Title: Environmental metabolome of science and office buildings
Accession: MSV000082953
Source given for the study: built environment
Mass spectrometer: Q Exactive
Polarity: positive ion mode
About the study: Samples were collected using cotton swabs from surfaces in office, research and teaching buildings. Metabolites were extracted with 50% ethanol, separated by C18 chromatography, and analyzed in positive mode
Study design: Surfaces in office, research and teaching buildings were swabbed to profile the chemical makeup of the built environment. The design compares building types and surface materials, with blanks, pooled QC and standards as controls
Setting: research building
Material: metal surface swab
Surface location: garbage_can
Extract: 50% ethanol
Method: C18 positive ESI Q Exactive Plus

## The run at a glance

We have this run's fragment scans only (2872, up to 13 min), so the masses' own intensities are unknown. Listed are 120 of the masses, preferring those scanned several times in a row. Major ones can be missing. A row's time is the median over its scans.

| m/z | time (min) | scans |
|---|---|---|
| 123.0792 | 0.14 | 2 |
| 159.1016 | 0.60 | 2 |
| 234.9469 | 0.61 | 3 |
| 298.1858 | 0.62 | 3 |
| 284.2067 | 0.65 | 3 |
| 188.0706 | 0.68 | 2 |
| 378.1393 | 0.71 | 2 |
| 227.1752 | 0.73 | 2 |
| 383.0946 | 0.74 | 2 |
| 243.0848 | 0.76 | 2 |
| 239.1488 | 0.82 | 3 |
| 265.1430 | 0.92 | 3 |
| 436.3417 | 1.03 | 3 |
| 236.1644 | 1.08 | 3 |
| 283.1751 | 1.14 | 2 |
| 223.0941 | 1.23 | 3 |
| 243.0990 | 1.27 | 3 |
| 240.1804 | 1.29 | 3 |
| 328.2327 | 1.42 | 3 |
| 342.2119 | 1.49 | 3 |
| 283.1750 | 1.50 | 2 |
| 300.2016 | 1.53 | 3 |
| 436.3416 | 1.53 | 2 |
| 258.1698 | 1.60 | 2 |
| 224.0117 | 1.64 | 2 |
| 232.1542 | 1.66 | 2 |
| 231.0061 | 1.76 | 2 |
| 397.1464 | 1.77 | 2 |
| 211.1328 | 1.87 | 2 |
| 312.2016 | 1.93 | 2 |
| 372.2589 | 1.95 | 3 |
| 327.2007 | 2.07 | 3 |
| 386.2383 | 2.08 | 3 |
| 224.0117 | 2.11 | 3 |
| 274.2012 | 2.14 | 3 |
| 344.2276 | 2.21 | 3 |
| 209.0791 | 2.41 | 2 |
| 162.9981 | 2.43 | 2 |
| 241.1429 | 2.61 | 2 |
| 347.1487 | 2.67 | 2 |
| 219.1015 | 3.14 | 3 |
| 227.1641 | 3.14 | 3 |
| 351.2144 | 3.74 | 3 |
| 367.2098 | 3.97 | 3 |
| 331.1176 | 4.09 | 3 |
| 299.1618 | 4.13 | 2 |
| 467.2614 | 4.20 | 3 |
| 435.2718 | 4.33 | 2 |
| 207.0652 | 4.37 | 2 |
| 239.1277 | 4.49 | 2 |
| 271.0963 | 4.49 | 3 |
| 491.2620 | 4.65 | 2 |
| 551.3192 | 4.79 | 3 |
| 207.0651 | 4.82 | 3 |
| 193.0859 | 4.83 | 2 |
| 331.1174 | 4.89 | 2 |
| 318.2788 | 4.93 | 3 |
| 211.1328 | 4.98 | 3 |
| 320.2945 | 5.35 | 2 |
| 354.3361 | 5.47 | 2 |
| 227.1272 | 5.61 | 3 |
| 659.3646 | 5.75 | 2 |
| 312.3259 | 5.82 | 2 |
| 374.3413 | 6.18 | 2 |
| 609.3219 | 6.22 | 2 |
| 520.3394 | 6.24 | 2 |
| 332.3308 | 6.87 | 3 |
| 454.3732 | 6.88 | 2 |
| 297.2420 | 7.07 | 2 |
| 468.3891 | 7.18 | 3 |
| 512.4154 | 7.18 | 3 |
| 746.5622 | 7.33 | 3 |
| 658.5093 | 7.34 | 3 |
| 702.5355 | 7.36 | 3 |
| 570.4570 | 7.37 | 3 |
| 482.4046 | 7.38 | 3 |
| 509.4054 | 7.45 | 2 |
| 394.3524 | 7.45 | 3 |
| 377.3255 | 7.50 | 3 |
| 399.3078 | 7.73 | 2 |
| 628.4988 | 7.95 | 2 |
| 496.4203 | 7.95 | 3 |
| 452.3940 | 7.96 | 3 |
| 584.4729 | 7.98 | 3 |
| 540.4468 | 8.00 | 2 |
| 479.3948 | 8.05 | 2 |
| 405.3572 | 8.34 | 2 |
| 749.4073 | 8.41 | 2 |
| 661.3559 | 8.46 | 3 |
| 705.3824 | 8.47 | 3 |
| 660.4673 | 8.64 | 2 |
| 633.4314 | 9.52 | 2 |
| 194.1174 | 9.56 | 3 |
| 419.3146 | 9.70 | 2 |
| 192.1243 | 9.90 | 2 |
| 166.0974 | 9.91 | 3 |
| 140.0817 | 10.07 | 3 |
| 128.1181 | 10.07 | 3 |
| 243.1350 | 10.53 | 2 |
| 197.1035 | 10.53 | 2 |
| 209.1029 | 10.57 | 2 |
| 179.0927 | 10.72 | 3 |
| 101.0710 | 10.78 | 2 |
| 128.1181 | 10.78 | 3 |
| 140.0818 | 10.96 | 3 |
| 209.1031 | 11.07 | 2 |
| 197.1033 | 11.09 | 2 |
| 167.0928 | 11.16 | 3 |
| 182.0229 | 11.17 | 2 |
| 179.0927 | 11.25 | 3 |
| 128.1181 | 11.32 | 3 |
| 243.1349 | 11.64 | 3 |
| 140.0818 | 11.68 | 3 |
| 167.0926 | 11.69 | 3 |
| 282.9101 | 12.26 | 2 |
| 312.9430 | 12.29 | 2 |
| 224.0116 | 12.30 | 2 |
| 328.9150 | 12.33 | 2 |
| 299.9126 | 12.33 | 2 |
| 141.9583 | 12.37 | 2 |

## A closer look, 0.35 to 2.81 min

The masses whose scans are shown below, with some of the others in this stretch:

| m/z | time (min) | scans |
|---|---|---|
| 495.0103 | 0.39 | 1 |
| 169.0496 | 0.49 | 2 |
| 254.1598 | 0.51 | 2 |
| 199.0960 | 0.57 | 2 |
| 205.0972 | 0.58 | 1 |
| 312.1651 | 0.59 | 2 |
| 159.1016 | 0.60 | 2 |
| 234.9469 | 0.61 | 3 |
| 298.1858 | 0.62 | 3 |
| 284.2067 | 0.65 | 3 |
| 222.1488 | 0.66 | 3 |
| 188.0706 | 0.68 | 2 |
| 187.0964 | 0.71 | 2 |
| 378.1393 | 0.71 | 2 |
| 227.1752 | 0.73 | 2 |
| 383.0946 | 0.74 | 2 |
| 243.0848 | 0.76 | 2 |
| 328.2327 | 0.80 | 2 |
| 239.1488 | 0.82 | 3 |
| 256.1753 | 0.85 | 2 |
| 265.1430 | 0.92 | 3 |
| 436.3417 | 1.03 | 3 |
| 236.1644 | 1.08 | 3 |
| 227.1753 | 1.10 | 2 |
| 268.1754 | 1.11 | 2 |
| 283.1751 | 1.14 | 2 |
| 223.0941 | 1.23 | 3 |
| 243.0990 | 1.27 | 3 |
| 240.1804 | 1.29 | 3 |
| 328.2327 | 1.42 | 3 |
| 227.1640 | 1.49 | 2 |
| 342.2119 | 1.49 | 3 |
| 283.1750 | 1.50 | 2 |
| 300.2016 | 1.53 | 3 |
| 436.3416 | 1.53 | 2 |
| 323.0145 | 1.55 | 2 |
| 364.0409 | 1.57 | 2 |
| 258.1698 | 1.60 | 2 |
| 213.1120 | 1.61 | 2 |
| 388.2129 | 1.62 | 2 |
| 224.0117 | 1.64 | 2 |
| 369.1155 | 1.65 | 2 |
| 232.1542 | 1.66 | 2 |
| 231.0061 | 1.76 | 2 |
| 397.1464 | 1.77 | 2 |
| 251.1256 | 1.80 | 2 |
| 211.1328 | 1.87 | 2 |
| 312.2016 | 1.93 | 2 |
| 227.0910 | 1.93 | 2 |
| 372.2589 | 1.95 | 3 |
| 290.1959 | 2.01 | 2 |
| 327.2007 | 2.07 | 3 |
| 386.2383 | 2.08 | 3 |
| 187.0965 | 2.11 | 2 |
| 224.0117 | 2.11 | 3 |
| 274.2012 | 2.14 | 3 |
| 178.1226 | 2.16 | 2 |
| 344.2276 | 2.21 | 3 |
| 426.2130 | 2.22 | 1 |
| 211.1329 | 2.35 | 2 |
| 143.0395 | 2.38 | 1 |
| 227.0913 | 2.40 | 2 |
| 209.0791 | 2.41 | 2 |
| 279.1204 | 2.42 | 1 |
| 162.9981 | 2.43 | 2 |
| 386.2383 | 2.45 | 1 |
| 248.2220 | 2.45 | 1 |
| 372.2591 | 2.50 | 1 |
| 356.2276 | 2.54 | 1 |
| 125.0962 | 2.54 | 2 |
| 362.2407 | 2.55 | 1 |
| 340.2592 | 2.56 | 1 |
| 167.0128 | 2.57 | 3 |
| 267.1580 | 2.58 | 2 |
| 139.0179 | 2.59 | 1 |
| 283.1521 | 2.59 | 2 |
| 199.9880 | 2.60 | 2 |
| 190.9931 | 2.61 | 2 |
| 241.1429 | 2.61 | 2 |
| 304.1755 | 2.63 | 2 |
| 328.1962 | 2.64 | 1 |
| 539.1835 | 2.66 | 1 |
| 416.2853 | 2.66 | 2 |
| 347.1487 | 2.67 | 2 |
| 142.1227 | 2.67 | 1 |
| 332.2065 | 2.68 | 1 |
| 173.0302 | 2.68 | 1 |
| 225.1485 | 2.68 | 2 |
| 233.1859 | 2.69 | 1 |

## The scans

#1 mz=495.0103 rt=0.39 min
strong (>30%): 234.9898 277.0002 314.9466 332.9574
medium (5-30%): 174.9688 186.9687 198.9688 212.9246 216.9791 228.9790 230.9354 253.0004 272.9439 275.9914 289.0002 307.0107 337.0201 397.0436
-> Likely inorganic or metal-containing ion. Confidence 0.80.

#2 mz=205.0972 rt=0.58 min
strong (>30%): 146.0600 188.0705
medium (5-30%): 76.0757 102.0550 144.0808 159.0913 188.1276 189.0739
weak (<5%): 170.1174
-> Likely formula C11H12N2O2 ([M+H]+, ion C11H13N2O2+). Confidence 0.97.
Structure candidates for C11H12N2O2 [M+H]+, most likely first: 0.41 Tryptophan, NC(Cc1c[nH]c2ccccc12)C(=O)O; 0.05 2-(1H-indol-3-ylmethylamino)acetic acid, O=C(O)CNCc1c[nH]c2ccccc12; 0.54 none of these
Annotated peaks: 102.0550 C4H8NO2+; 144.0808 C10H10N+; 146.0600 C9H8NO+; 159.0913 C10H11N2+; 188.0705 C11H10NO2+

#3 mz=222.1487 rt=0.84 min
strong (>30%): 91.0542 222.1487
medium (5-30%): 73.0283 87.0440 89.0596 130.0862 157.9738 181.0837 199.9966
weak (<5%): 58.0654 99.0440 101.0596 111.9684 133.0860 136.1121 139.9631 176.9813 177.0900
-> Ion formula probably C13H20NO2+. Confidence 0.89.
Annotated peaks: 58.0654 C3H8N+; 73.0283 C3H5O2+; 87.0440 C4H7O2+; 91.0542 C7H7+; 99.0440 C5H7O2+; 101.0596 C5H9O2+; 130.0862 C6H12NO2+; 136.1121 C9H14N+; 177.0900 C11H13O2+; 222.1487 C13H20NO2+ (precursor)

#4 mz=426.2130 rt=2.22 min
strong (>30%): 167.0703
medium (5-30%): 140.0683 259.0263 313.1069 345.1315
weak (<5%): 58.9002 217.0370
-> Likely formula C21H28O8 ([M+NH4]+, ion C21H32NO8+). Confidence 0.95.
Structure candidates for C21H28O8 [M+NH4]+, most likely first: 0.15 CCOC(c1cc(OC)c(O)c(OC)c1)C(CO)c1cc(OC)c(O)c(OC)c1; 0.85 none of these
Annotated peaks: 167.0703 C9H11O3+; 313.1069 C18H17O5+

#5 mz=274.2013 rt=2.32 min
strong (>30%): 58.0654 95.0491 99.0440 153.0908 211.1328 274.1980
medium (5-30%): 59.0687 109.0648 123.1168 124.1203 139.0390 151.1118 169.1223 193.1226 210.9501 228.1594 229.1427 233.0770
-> Ion formula probably C14H28NO4+. Confidence 0.81.
Annotated peaks: 95.0491 C6H7O+; 99.0440 C5H7O2+; 109.0648 C7H9O+; 123.1168 C9H15+; 139.0390 C7H7O3+; 169.1223 C10H17O2+; 193.1226 C12H17O2+; 211.1328 C12H19O3+; 228.1594 C12H22NO3+; 229.1427 C12H21O4+; 274.1980 C14H28NO4+ (precursor)

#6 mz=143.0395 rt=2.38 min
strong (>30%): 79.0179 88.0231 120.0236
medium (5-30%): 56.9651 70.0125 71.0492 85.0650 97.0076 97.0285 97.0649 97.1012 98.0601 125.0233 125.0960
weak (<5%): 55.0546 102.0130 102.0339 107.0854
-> Fragments with one fitting formula: 98.0601 C5H8NO+, 97.0649 C6H9O+, 71.0492 C4H7O+.

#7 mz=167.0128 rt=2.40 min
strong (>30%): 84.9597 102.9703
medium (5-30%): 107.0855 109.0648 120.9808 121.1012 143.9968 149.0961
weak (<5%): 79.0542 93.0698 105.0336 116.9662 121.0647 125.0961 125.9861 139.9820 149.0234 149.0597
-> Likely inorganic or metal-containing ion. Confidence 0.80.

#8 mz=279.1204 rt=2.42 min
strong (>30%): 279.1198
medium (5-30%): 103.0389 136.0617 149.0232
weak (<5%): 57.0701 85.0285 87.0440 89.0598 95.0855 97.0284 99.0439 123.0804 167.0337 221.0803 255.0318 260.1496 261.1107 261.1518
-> Ion formula probably C13H20NaO5+. This scan alone may not settle the call. Confidence 0.75.
Annotated peaks: 57.0701 C4H9+; 85.0285 C4H5O2+; 87.0440 C4H7O2+; 89.0598 C4H9O2+; 95.0855 C7H11+; 97.0284 C5H5O2+; 99.0439 C5H7O2+; 103.0389 C4H7O3+; 123.0804 C8H11O+; 149.0232 C8H5O3+; 167.0337 C8H7O4+; 279.1198 C13H20NaO5+ (precursor)

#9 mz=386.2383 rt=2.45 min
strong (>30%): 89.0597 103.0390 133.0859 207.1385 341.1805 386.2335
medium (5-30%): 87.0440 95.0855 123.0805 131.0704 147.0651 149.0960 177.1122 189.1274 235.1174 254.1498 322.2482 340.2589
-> Likely formula C16H32O9 ([M+NH4]+, ion C16H36NO9+). Confidence 0.83.
Structure candidates for C16H32O9 [M+NH4]+, most likely first: 0.15 CCOC(=O)COCCOCCOCCOCCOCCOCCO; 0.85 none of these
Annotated peaks: 87.0440 C4H7O2+; 89.0597 C4H9O2+; 95.0855 C7H11+; 103.0390 C4H7O3+; 123.0805 C8H11O+; 131.0704 C6H11O3+; 133.0859 C6H13O3+; 147.0651 C6H11O4+; 149.0960 C10H13O+; 177.1122 C8H17O4+; 189.1274 C13H17O+; 207.1385 C13H19O2+; 341.1805 C14H29O9+

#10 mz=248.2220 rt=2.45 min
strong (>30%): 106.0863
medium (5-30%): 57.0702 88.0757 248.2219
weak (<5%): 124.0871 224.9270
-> Likely formula C13H29NO3 ([M+H]+, ion C13H30NO3+). Confidence 0.81. Class: Organonitrogen compounds.
Annotated peaks: 57.0702 C4H9+; 88.0757 C4H10NO+; 106.0863 C4H12NO2+; 248.2219 C13H30NO3+ (precursor)

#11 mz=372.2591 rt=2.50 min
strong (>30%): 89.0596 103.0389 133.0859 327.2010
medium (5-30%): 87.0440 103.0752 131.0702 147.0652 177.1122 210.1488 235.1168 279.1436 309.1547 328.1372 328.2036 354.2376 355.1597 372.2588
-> Likely formula C16H34O8 ([M+NH4]+, ion C16H38NO8+). Confidence 0.82.
Structure candidates for C16H34O8 [M+NH4]+, most likely first: 0.13 CCOCCOCCOCCOCCOCCOCCOCCO; 0.87 none of these
Annotated peaks: 87.0440 C4H7O2+; 89.0596 C4H9O2+; 103.0389 C4H7O3+; 103.0752 C5H11O2+; 131.0702 C6H11O3+; 133.0859 C6H13O3+; 147.0652 C6H11O4+; 177.1122 C8H17O4+; 327.2010 C14H31O8+; 372.2588 C16H38NO8+ (precursor)

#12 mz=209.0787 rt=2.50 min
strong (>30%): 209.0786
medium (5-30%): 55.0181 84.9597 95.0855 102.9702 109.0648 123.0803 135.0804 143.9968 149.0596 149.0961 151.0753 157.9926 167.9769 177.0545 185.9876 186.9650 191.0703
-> Ion formula probably C9H14NaO4+. The call may need more than this one scan.

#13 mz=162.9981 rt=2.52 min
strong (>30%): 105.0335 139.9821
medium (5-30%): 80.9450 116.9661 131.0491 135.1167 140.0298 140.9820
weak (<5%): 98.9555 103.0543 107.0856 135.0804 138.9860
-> Likely inorganic or metal-containing ion. This scan alone may not settle the call. Confidence 0.78.

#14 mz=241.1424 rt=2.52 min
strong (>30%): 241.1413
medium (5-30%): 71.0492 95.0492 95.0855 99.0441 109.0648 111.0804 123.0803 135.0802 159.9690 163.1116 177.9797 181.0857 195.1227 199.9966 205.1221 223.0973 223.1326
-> Neutral losses: H2O to 223.1326, 2 H2O to 205.1221, C6H10O4 to 95.0855. Ranked ion formulas (unconfirmed): C13H21O4+, score 0.84. If right, neutral C13H20O4, [M+H]+. Under C13H21O4+: assigned product ions: 223.1326 C13H19O3+, 205.1221 C13H17O2+, 181.0857 C10H13O3+, 163.1116 C11H15O+, 135.0802 C9H11O+, 123.0803 C8H11O+, 111.0804 C7H11O+, 109.0648 C7H9O+, 99.0441 C5H7O2+, 95.0855 C7H11+, 95.0492 C6H7O+, 71.0492 C4H7O+.

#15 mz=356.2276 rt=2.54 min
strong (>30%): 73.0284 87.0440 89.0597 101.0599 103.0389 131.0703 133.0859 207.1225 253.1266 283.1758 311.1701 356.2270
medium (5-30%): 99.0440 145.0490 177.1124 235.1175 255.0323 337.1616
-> Likely formula C15H30O8 ([M+NH4]+, ion C15H34NO8+). Confidence 0.77.
Annotated peaks: 73.0284 C3H5O2+; 87.0440 C4H7O2+; 89.0597 C4H9O2+; 99.0440 C5H7O2+; 101.0599 C5H9O2+; 103.0389 C4H7O3+; 131.0703 C6H11O3+; 133.0859 C6H13O3+; 145.0490 C6H9O4+; 177.1124 C8H17O4+; 207.1225 C9H19O5+; 283.1758 C12H27O7+; 311.1701 C13H27O8+; 356.2270 C15H34NO8+ (precursor)

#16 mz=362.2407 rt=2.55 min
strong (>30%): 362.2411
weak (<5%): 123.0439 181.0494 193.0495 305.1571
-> Ion formula C18H33N3NaO3+; adduct and structure open. Confidence 0.97. Class: Lactams. Another ion of the same compound would help confirm this.
Annotated peaks: 123.0439 C7H7O2+; 362.2411 C18H33N3NaO3+ (precursor)

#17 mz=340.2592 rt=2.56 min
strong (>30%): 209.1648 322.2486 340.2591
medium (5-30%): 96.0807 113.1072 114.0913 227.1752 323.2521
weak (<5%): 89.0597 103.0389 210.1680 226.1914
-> [M+H]+ of C18H33N3O3, probably O=C1CCCCCNC(=O)CCCCCNC(=O)CCCCCN1. Confidence 0.74. Class: Lactams.
Structure candidates for C18H33N3O3 [M+H]+, most likely first: 0.74 O=C1CCCCCNC(=O)CCCCCNC(=O)CCCCCN1; 0.26 none of these
Annotated peaks: 96.0807 C6H10N+; 113.1072 C6H13N2+; 114.0913 C6H12NO+; 209.1648 C12H21N2O+; 226.1914 C12H24N3O+; 227.1752 C12H23N2O2+; 322.2486 C18H32N3O2+; 340.2591 C18H34N3O3+ (precursor)

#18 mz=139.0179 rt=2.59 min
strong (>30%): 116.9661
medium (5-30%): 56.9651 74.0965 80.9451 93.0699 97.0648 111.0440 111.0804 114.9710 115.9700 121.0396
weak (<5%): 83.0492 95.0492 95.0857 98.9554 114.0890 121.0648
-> No confident match or formula.

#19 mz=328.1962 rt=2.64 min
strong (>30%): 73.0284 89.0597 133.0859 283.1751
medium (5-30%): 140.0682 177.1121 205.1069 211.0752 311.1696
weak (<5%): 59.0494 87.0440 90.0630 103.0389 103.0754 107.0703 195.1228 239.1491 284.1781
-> [M+NH4]+ of C13H26O8, probably O=COCCOCCOCCOCCOCCOCCO. Confidence 0.74. Class: Carboxylic acids and derivatives.
Structure candidates for C13H26O8 [M+NH4]+, most likely first: 0.74 O=COCCOCCOCCOCCOCCOCCO; 0.26 none of these
Annotated peaks: 73.0284 C3H5O2+; 87.0440 C4H7O2+; 89.0597 C4H9O2+; 133.0859 C6H13O3+; 177.1121 C8H17O4+; 239.1491 C10H23O6+; 283.1751 C12H27O7+; 311.1696 C13H27O8+

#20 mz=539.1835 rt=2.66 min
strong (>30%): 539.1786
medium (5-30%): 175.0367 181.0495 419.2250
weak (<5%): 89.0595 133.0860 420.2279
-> Fragments with one fitting formula: 133.0860 C6H13O3+, 89.0595 C4H9O2+. Ranked ion formulas (unconfirmed): C25H37ClNaO7S+, score 0.22.

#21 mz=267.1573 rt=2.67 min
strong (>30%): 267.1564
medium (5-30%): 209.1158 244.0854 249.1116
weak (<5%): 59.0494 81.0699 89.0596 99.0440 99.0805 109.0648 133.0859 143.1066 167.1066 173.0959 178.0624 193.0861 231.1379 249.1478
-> Neutral losses: H2O to 249.1478. Fragments with one fitting formula: 167.1066 C10H15O2+, 143.1066 C8H15O2+, 133.0859 C6H13O3+, 109.0648 C7H9O+, 99.0805 C6H11O+, 99.0440 C5H7O2+, 89.0596 C4H9O2+, 81.0699 C6H9+, 59.0494 C3H7O+.

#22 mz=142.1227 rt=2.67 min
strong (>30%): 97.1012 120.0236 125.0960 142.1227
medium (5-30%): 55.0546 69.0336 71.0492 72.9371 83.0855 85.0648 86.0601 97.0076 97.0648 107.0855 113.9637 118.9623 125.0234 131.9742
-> Ion formula C8H16NO+; adduct and structure open.

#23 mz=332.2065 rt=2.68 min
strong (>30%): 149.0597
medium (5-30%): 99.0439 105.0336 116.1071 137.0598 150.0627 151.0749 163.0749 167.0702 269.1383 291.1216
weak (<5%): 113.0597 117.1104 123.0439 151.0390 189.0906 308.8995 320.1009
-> Ion formula probably C16H30NO6+. This scan alone may not settle the call. Confidence 0.80.
Annotated peaks: 99.0439 C5H7O2+; 105.0336 C7H5O+; 113.0597 C6H9O2+; 137.0598 C8H9O2+; 149.0597 C9H9O2+; 151.0390 C8H7O3+; 151.0749 C9H11O2+; 163.0749 C10H11O2+; 167.0702 C9H11O3+; 269.1383 C14H21O5+

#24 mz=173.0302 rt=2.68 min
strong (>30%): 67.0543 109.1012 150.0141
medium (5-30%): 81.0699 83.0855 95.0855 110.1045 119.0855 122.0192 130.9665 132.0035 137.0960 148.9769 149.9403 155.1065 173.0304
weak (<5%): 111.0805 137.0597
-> No annotation.

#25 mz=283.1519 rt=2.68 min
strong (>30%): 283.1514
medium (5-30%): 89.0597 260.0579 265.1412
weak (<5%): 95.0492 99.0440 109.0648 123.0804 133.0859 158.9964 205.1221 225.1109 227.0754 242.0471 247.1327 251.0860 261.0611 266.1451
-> Ion formula probably C13H24NaO5+. This scan alone may not settle the call. Confidence 0.57.
Annotated peaks: 89.0597 C4H9O2+; 95.0492 C6H7O+; 99.0440 C5H7O2+; 109.0648 C7H9O+; 123.0804 C8H11O+; 133.0859 C6H13O3+; 205.1221 C13H17O2+; 265.1412 C13H22NaO4+; 283.1514 C13H24NaO5+ (precursor)

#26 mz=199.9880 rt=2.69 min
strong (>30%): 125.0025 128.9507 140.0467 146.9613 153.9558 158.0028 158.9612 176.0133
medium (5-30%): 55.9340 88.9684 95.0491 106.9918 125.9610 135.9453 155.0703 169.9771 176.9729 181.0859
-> Reads as iron adduct ion (FeC5H8N2O3+). Confidence 0.95.

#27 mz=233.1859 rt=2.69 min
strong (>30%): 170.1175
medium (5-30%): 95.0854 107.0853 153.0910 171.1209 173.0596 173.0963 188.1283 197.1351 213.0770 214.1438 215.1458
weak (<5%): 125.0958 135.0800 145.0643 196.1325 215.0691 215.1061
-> Ion formula probably C11H25N2O3+. Confidence 0.80.
Annotated peaks: 95.0854 C7H11+; 107.0853 C8H11+; 125.0958 C8H13O+; 170.1175 C9H16NO2+; 188.1283 C9H18NO3+

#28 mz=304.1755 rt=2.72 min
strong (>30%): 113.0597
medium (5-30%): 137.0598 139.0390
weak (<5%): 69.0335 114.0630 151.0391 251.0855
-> Tentatively C=C(C)C(=O)OCCOCCOCCOC(=O)C(=C)C (C14H22O6, [M+NH4]+). Confidence 0.65.
Structure candidates for C14H22O6 [M+NH4]+, most likely first: 0.65 C=C(C)C(=O)OCCOCCOCCOC(=O)C(=C)C; 0.03 9,10-dihydro-(6R,11R,12R,14R)-colletodiol, CC1CC(O)C(O)CCC(=O)OC(C)CC=CC(=O)O1; 0.03 8-[2-(2-methylprop-2-enoyloxy)ethoxy]-8-oxooctanoic acid, C=C(C)C(=O)OCCOC(=O)CCCCCCC(=O)O; 0.29 none of these
Annotated peaks: 113.0597 C6H9O2+; 137.0598 C8H9O2+; 139.0390 C7H7O3+

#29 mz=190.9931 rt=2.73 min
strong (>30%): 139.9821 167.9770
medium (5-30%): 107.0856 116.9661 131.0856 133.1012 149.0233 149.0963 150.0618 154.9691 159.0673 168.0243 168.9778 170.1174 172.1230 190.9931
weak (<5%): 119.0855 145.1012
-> Likely inorganic or metal-containing ion. Confidence 0.80.

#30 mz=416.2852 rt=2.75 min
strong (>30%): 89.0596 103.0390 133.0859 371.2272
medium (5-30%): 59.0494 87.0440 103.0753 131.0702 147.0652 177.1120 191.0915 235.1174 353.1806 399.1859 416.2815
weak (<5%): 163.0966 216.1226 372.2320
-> Likely formula C18H38O9 ([M+NH4]+, ion C18H42NO9+). Confidence 0.76. Class: Organooxygen compounds.
Annotated peaks: 59.0494 C3H7O+; 87.0440 C4H7O2+; 89.0596 C4H9O2+; 103.0390 C4H7O3+; 103.0753 C5H11O2+; 131.0702 C6H11O3+; 133.0859 C6H13O3+; 147.0652 C6H11O4+; 163.0966 C7H15O4+; 177.1120 C8H17O4+; 191.0915 C8H15O5+; 216.1226 C10H18NO4+; 371.2272 C16H35O9+; 416.2815 C18H42NO9+ (precursor)

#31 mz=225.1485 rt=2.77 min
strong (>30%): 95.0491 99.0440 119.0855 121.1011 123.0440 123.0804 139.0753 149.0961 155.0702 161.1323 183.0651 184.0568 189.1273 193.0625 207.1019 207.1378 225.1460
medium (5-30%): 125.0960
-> Likely formula C13H20O3 ([M+H]+, ion C13H21O3+). Confidence 0.84.
Annotated peaks: 95.0491 C6H7O+; 99.0440 C5H7O2+; 119.0855 C9H11+; 121.1011 C9H13+; 123.0440 C7H7O2+; 123.0804 C8H11O+; 125.0960 C8H13O+; 139.0753 C8H11O2+; 149.0961 C10H13O+; 155.0702 C8H11O3+; 161.1323 C12H17+; 189.1273 C13H17O+; 207.1378 C13H19O2+; 225.1460 C13H21O3+ (precursor)

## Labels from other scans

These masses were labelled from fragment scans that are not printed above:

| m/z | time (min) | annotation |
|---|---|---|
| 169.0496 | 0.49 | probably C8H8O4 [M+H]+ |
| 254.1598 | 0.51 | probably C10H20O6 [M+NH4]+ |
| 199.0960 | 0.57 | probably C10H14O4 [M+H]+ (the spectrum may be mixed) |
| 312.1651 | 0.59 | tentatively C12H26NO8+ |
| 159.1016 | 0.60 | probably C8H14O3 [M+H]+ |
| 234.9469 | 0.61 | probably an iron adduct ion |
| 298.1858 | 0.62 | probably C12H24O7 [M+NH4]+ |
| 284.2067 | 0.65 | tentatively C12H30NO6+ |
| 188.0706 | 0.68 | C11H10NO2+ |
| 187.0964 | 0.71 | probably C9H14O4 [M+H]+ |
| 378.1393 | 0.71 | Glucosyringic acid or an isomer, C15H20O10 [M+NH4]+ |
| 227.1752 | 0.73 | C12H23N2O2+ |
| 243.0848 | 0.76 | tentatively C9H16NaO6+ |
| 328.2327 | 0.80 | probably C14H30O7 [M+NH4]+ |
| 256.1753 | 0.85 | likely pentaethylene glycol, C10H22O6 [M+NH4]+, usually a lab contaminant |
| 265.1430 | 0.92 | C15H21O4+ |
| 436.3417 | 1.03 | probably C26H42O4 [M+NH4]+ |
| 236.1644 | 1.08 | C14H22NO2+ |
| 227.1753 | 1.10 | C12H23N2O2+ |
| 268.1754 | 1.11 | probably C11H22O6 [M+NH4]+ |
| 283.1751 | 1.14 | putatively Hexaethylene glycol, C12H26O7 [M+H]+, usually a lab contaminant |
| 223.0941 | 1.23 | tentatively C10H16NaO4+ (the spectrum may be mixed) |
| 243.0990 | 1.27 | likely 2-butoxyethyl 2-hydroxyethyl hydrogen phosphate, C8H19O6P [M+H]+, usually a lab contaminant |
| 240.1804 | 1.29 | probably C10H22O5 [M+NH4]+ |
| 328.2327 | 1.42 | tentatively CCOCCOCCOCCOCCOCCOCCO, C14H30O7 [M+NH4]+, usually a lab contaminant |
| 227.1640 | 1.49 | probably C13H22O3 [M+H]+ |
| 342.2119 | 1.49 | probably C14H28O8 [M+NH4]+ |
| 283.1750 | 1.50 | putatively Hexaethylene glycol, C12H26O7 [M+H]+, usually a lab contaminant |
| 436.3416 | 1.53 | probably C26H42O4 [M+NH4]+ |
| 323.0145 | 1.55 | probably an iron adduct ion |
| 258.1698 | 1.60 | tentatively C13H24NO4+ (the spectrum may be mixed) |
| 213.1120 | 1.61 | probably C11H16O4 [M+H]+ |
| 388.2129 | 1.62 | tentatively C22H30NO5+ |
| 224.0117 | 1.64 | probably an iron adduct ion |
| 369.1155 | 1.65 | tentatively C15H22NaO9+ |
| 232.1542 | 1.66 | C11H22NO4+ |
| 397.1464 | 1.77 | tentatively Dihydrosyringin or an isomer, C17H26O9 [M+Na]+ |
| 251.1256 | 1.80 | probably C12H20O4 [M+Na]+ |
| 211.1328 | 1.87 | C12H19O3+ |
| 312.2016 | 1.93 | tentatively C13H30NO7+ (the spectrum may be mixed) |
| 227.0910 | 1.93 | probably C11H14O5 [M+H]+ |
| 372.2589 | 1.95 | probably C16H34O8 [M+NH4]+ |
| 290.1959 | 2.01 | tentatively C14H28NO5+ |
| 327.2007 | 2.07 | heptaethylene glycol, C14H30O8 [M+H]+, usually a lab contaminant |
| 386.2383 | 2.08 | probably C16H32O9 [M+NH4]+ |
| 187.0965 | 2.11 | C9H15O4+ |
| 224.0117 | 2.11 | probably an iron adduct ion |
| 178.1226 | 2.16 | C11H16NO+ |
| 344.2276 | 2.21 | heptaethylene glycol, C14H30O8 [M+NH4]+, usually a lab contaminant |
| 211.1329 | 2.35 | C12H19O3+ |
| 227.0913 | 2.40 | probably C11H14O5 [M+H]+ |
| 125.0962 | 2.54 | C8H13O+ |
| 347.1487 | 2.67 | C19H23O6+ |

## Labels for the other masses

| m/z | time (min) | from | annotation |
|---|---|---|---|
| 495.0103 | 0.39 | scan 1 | probably an inorganic or metal-containing ion |
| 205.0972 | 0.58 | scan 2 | probably C11H12N2O2 [M+H]+ |
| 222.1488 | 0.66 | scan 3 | tentatively C13H20NO2+ |
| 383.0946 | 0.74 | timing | probably [M+Na]+ of the molecule that gives 378.1393 (Glucosyringic acid or an isomer) |
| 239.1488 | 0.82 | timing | probably [M+H]+ of the molecule that gives 256.1753 (likely pentaethylene glycol), usually a lab contaminant |
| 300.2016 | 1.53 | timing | probably [M+NH4]+ of the molecule that gives 283.1750 (putatively Hexaethylene glycol), usually a lab contaminant |
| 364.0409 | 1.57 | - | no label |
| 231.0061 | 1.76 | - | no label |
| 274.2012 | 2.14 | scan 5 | tentatively C14H28NO4+ |
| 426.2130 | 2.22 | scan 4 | probably C21H28O8 [M+NH4]+ |
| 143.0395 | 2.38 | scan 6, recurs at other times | no label (perhaps background, or a peak's tail) |
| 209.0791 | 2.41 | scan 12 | tentatively C9H14NaO4+ |
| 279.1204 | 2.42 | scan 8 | tentatively C13H20NaO5+ |
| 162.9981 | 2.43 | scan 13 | probably an inorganic or metal-containing ion |
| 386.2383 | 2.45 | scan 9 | probably C16H32O9 [M+NH4]+ |
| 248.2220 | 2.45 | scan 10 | probably C13H29NO3 [M+H]+ |
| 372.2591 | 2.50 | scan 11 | probably C16H34O8 [M+NH4]+, in a PEG-type series, so probably a contaminant |
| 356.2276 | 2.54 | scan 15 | probably C15H30O8 [M+NH4]+ |
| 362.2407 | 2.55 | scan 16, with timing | probably [M+Na]+ of the molecule that gives 340.2592 (likely O=C1CCCCCNC(=O)CCCCCNC(=O)CCCCCN1), usually a lab contaminant |
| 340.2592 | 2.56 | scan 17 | likely O=C1CCCCCNC(=O)CCCCCNC(=O)CCCCCN1, C18H33N3O3 [M+H]+, usually a lab contaminant |
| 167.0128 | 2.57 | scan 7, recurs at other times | probably an inorganic or metal-containing ion (perhaps background, or a peak's tail) |
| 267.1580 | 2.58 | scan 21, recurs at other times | no label (perhaps background, or a peak's tail) |
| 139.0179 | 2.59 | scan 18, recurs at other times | no label (perhaps background, or a peak's tail) |
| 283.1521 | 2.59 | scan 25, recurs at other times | tentatively C13H24NaO5+ (perhaps background, or a peak's tail) |
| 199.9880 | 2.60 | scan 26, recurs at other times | probably an iron adduct ion (perhaps background, or a peak's tail) |
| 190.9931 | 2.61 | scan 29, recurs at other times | probably an inorganic or metal-containing ion (perhaps background, or a peak's tail) |
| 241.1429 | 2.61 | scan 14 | no label |
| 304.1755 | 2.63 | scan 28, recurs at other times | tentatively C=C(C)C(=O)OCCOCCOCCOC(=O)C(=C)C, C14H22O6 [M+NH4]+, usually a lab contaminant (perhaps background, or a peak's tail) |
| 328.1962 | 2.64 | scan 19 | likely O=COCCOCCOCCOCCOCCOCCO, C13H26O8 [M+NH4]+, usually a lab contaminant |
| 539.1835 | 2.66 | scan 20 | no label |
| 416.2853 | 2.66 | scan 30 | probably C18H38O9 [M+NH4]+, in a PEG-type series, so probably a contaminant |
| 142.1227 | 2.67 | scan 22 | probably C8H16NO+ |
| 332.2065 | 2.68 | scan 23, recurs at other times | tentatively C16H30NO6+ (perhaps background, or a peak's tail) |
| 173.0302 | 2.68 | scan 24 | no label |
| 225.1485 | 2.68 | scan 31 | probably C13H20O3 [M+H]+ |
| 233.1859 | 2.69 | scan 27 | tentatively C11H25N2O3+ |

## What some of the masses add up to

- At 0.71 min, 2 masses probably come from one molecule, Glucosyringic acid or an isomer (C15H20O10): 378.1393 [M+NH4]+ and 383.0946 [M+Na]+.
- At 0.85 min, 2 masses probably come from one molecule, likely pentaethylene glycol (C10H22O6), usually a lab contaminant: 256.1753 [M+NH4]+ and 239.1488 [M+H]+.
- At 1.50 min, 2 masses probably come from one molecule, putatively Hexaethylene glycol (C12H26O7), usually a lab contaminant: 283.1750 [M+H]+ and 300.2016 [M+NH4]+.
- At 2.56 min, 2 masses probably come from one molecule, likely O=C1CCCCCNC(=O)CCCCCNC(=O)CCCCCN1 (C18H33N3O3), usually a lab contaminant: 340.2592 [M+H]+ and 362.2407 [M+Na]+.